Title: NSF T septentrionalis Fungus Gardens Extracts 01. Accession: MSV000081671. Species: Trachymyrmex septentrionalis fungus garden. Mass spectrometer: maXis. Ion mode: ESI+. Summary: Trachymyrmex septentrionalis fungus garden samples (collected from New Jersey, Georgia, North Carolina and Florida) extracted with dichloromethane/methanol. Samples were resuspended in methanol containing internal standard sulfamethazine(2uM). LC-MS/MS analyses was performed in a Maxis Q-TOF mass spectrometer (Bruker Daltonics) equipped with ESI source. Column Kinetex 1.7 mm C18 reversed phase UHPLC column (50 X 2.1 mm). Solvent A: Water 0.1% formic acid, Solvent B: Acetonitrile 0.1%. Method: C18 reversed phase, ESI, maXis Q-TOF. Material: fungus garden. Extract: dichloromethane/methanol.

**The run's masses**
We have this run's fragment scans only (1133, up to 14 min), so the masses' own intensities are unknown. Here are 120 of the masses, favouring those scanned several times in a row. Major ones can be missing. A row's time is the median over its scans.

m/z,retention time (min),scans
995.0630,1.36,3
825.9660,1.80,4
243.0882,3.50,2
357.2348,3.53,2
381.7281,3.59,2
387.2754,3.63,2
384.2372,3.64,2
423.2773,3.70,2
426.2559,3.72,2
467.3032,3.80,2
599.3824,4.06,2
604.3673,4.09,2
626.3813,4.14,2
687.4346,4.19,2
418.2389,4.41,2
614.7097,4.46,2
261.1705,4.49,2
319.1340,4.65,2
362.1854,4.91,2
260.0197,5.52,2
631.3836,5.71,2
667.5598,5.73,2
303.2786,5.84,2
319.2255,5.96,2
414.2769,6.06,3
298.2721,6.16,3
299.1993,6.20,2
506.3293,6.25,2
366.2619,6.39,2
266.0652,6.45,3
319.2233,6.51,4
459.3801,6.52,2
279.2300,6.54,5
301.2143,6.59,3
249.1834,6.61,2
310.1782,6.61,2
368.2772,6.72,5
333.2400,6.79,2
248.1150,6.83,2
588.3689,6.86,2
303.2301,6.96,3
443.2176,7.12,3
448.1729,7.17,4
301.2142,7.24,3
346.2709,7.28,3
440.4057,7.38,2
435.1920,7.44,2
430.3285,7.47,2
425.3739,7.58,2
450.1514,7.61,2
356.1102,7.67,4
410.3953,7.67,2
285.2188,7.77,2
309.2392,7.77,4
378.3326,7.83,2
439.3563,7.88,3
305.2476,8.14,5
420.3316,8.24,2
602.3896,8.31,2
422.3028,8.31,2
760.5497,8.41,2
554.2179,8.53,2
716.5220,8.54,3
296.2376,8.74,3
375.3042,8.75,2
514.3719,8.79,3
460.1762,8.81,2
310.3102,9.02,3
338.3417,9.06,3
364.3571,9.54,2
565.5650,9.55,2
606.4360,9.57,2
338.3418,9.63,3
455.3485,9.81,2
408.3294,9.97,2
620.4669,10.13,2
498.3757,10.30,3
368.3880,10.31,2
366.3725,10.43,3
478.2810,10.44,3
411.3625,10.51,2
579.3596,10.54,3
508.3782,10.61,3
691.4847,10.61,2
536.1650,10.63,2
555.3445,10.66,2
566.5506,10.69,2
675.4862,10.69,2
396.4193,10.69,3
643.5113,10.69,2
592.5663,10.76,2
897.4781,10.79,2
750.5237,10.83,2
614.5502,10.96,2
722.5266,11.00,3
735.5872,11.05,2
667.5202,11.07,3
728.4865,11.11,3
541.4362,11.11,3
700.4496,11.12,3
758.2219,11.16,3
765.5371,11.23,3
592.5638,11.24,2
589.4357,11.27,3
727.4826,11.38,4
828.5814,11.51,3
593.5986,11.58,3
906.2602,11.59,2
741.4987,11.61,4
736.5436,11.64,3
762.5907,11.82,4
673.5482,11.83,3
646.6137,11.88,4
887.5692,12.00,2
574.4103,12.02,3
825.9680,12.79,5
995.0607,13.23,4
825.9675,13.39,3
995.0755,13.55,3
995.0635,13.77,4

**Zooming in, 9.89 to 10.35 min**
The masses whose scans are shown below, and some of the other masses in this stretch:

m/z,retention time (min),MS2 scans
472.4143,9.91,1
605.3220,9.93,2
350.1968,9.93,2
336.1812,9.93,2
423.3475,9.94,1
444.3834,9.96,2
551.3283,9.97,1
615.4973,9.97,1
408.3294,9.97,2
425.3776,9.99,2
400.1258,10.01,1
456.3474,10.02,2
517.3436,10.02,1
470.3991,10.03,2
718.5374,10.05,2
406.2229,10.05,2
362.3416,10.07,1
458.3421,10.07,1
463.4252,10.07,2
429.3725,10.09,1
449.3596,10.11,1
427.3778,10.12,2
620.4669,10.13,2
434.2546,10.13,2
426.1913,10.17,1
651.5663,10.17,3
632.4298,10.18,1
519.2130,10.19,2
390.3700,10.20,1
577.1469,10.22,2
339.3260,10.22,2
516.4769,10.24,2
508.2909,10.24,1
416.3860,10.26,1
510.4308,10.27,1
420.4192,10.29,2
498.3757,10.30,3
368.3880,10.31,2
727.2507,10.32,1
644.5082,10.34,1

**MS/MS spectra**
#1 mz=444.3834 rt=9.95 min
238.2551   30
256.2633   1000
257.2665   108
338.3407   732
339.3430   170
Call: Tentative formulas, best first: C29H50NO2+, score 0.84. Top candidate: [M+H]+ of C29H49NO2. Under C29H50NO2+: fragment formulas: 338.3407 C22H44NO+, 256.2633 C16H34NO+.

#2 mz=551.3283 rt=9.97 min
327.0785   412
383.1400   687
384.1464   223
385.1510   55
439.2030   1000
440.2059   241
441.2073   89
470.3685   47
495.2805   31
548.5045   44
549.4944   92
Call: Ion C34H48O4P+, likely [M+H]+ of C34H47O4P; structure open. Confidence 0.93. Likely class: Organic phosphoric acids and derivatives.
Possible structures for C34H47O4P [M+H]+ (probability):
  bis(2,4-ditert-butylphenyl) phenyl phosphate, CC(C)(C)c1ccc(OP(=O)(Oc2ccccc2)Oc2ccc(C(C)(C)C)cc2C(C)(C)C)c(C(C)(C)C)c1 (0.21)
  CC(C)(C)c1ccc(OP(=O)(Oc2ccc(C(C)(C)C)cc2)Oc2ccc(C(C)(C)C)cc2C(C)(C)C)cc1 (in silico) (0.03)
  none of these (0.76)
Peak formulas, by exact mass:
  327.0785 C18H16O4P+
  383.1400 C22H24O4P+ (C12H24 lost)
  384.1464 C22H25O4P+•
  439.2030 C26H32O4P+ (C8H16 lost)

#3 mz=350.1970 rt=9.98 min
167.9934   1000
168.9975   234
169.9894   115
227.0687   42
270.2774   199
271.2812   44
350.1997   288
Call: Ion C20H32NS2+, likely [M+H]+ of C20H31NS2; structure open. Confidence 0.74.
Peak formulas, by exact mass:
  167.9934 C7H6NS2+ (C13H26 lost)
  350.1997 C20H32NS2+ precursor

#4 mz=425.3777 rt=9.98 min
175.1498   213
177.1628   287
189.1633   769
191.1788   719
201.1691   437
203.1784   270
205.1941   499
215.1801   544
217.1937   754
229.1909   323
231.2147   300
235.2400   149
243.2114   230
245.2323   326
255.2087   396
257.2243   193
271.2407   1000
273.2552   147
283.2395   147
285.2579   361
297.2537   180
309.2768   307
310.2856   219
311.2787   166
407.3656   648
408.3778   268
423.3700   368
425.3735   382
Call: Composition C30H49O+; not identified further.

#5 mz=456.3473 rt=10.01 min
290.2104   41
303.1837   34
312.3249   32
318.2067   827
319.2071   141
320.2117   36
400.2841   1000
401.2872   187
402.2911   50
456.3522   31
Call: Losses from the precursor: C4H8 to 400.2841. Tentative formulas, best first: C29H46NO3+, score 0.60. Top candidate: [M+H]+ of C29H45NO3. Under C29H46NO3+: assigned ions: 400.2841 C25H38NO3+, 318.2067 C19H28NO3+, 290.2104 C18H28NO2+.

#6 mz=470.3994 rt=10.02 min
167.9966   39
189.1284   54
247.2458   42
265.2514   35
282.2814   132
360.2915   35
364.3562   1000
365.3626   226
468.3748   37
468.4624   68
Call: Tentative formulas, best first: C31H52NO2+, score 0.30.

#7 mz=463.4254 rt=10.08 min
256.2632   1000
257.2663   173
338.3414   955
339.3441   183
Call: Tentative formulas, best first: C29H55N2O2+, score 0.37.

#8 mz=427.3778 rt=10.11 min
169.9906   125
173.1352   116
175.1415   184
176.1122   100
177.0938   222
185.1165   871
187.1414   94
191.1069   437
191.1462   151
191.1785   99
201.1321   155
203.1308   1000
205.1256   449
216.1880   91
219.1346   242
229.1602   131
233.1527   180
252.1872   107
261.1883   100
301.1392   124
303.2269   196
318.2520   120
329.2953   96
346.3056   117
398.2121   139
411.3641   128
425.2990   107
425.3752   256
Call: Ion C26H51O4+, likely [M+H]+ of C26H50O4; structure open. Much of the strong signal is not assigned to this ion.

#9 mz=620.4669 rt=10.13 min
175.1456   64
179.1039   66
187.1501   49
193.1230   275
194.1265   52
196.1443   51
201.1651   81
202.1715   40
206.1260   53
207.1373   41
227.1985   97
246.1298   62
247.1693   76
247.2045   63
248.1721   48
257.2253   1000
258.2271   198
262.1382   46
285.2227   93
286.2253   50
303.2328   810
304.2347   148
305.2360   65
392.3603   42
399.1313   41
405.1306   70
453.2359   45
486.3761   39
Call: Ion formula probably C40H62NO4+. This scan alone may not settle the call. Confidence 0.77.
Peak formulas, by exact mass:
  193.1230 C12H17O2+
  207.1373 C13H19O2+
  247.1693 C16H23O2+
  247.2045 C17H27O+
  257.2253 C19H29+
  303.2328 C20H31O2+

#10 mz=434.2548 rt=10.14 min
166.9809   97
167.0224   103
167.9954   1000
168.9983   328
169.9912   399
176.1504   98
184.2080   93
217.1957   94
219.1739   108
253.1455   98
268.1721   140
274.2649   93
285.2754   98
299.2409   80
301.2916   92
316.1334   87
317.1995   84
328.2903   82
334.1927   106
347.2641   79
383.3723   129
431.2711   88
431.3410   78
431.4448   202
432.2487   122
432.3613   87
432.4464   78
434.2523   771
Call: Ion formula probably C24H36NO6+. This scan alone may not settle the call. Much of the strong signal is not assigned to this ion.

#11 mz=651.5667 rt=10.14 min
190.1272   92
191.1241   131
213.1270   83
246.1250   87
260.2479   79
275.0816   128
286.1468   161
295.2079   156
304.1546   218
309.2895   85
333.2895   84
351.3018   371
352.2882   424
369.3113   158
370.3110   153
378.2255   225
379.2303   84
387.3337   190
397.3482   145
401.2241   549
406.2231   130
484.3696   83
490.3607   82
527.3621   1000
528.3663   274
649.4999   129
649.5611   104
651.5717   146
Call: Composition C39H75N2O5+; not identified further. This scan alone may not settle the call. Much of the strong signal is not assigned to this ion.

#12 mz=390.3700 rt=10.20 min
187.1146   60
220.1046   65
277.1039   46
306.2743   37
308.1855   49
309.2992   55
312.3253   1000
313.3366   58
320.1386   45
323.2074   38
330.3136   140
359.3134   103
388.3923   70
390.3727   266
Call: Ion C24H49NNaO+, likely [M+Na]+ of C24H49NO; structure open. Confidence 0.91. Likely class: Fatty Acyls. This ion alone may not settle the call.
Peak formulas, by exact mass:
  312.3253 C20H42NO+ (C4H7Na lost)
  330.3136 C21H41NNa+ (C3H8O lost)
  390.3727 C24H49NNaO+ precursor

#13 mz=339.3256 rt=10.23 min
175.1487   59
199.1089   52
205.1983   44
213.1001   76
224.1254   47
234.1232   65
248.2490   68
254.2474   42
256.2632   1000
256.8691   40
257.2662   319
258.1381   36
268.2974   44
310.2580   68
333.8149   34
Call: Ion formula probably C22H43O2+. This scan alone may not settle the call. Much of the strong signal is not assigned to this ion.

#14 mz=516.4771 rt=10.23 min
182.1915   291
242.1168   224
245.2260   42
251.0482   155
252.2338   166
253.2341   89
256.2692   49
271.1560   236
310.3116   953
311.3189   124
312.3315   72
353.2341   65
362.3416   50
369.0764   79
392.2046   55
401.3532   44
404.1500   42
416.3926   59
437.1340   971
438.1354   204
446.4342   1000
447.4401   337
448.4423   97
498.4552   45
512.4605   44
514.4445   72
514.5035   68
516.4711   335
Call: Ion formula probably C34H62NO2+. This scan alone may not settle the call.

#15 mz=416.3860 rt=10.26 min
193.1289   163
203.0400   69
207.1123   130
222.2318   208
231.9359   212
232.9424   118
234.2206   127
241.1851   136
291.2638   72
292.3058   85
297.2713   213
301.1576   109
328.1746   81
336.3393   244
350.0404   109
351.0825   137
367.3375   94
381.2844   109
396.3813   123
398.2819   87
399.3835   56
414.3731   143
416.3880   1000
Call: Composition C26H51NNaO+; not identified further. This ion alone may not settle the call.

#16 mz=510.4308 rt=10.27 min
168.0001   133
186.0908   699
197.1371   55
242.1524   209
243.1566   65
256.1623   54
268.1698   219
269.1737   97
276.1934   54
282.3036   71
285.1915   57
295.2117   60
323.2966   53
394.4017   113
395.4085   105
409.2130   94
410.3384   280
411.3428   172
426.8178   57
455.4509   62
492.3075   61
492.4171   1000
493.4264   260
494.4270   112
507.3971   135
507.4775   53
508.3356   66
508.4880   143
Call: Ion formula probably C34H56NO2+. Confidence 0.61.
Peak formulas, by exact mass:
  186.0908 C12H12NO+
  268.1698 C18H22NO+
  492.4171 C34H54NO+ (H2O lost)
  493.4264 C34H55NO+•

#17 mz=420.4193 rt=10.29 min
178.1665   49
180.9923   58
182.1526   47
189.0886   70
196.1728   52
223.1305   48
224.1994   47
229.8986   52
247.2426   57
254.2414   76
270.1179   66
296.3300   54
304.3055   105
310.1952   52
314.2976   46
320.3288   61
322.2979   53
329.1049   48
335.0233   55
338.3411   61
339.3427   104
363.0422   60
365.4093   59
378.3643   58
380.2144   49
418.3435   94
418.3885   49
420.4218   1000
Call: Ion formula probably C28H54NO+. This scan alone may not settle the call.

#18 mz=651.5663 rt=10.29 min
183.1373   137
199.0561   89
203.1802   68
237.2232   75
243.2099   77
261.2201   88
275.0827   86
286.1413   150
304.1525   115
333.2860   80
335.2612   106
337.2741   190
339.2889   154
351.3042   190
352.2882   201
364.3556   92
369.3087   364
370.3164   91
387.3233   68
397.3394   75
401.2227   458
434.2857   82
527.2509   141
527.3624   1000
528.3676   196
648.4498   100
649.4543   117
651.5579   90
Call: Composition C39H75N2O5+; not identified further. This scan alone may not settle the call. Much of the strong signal is not assigned to this ion.

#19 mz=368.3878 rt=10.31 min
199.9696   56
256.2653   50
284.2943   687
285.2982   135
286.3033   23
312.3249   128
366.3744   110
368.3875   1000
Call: Ion C24H50NO+, likely [M+H]+ of C24H49NO; structure open. Confidence 0.91. Likely class: Fatty Acyls. This scan alone may not settle the call.
Peak formulas, by exact mass:
  284.2943 C18H38NO+ (C6H12 lost)
  312.3249 C20H42NO+ (C4H8 lost)
  368.3875 C24H50NO+ precursor

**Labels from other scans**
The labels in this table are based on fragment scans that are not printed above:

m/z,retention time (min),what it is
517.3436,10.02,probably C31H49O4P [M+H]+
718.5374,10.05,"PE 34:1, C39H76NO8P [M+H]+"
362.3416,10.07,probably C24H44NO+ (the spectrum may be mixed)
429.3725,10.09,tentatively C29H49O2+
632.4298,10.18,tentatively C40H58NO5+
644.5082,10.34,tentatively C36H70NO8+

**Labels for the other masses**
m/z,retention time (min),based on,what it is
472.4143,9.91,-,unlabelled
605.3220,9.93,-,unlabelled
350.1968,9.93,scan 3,probably C20H31NS2 [M+H]+
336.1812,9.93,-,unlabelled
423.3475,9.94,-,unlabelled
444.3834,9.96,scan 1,unlabelled
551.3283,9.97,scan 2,probably C34H47O4P [M+H]+
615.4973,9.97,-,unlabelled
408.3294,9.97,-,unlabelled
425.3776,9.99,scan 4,probably C30H49O+
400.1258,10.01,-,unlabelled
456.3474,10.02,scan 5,unlabelled
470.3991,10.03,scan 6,unlabelled
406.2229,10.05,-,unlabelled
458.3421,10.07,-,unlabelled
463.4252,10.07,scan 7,unlabelled
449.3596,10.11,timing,probably [M+Na]+ of the molecule that gives 427.3778 (C26H50O4)
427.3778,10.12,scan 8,probably C26H50O4 [M+H]+ (the spectrum may be mixed)
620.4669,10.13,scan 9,tentatively C40H62NO4+
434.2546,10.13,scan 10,tentatively C24H36NO6+ (the spectrum may be mixed)
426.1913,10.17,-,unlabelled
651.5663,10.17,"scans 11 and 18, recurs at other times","probably C39H75N2O5+ (the spectrum may be mixed) (perhaps background, or a peak's tail)"
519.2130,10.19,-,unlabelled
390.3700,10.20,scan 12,probably C24H49NO [M+Na]+
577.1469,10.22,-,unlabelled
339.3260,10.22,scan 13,tentatively C22H43O2+ (the spectrum may be mixed)
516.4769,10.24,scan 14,tentatively C34H62NO2+
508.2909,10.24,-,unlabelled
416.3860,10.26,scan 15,probably C26H51NNaO+
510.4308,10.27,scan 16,tentatively C34H56NO2+
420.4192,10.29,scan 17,tentatively C28H54NO+
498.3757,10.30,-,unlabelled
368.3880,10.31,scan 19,probably C24H49NO [M+H]+
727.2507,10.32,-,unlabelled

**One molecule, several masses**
- At 10.12 min, 2 masses probably come from one molecule, C26H50O4: 427.3778 [M+H]+ and 449.3596 [M+Na]+.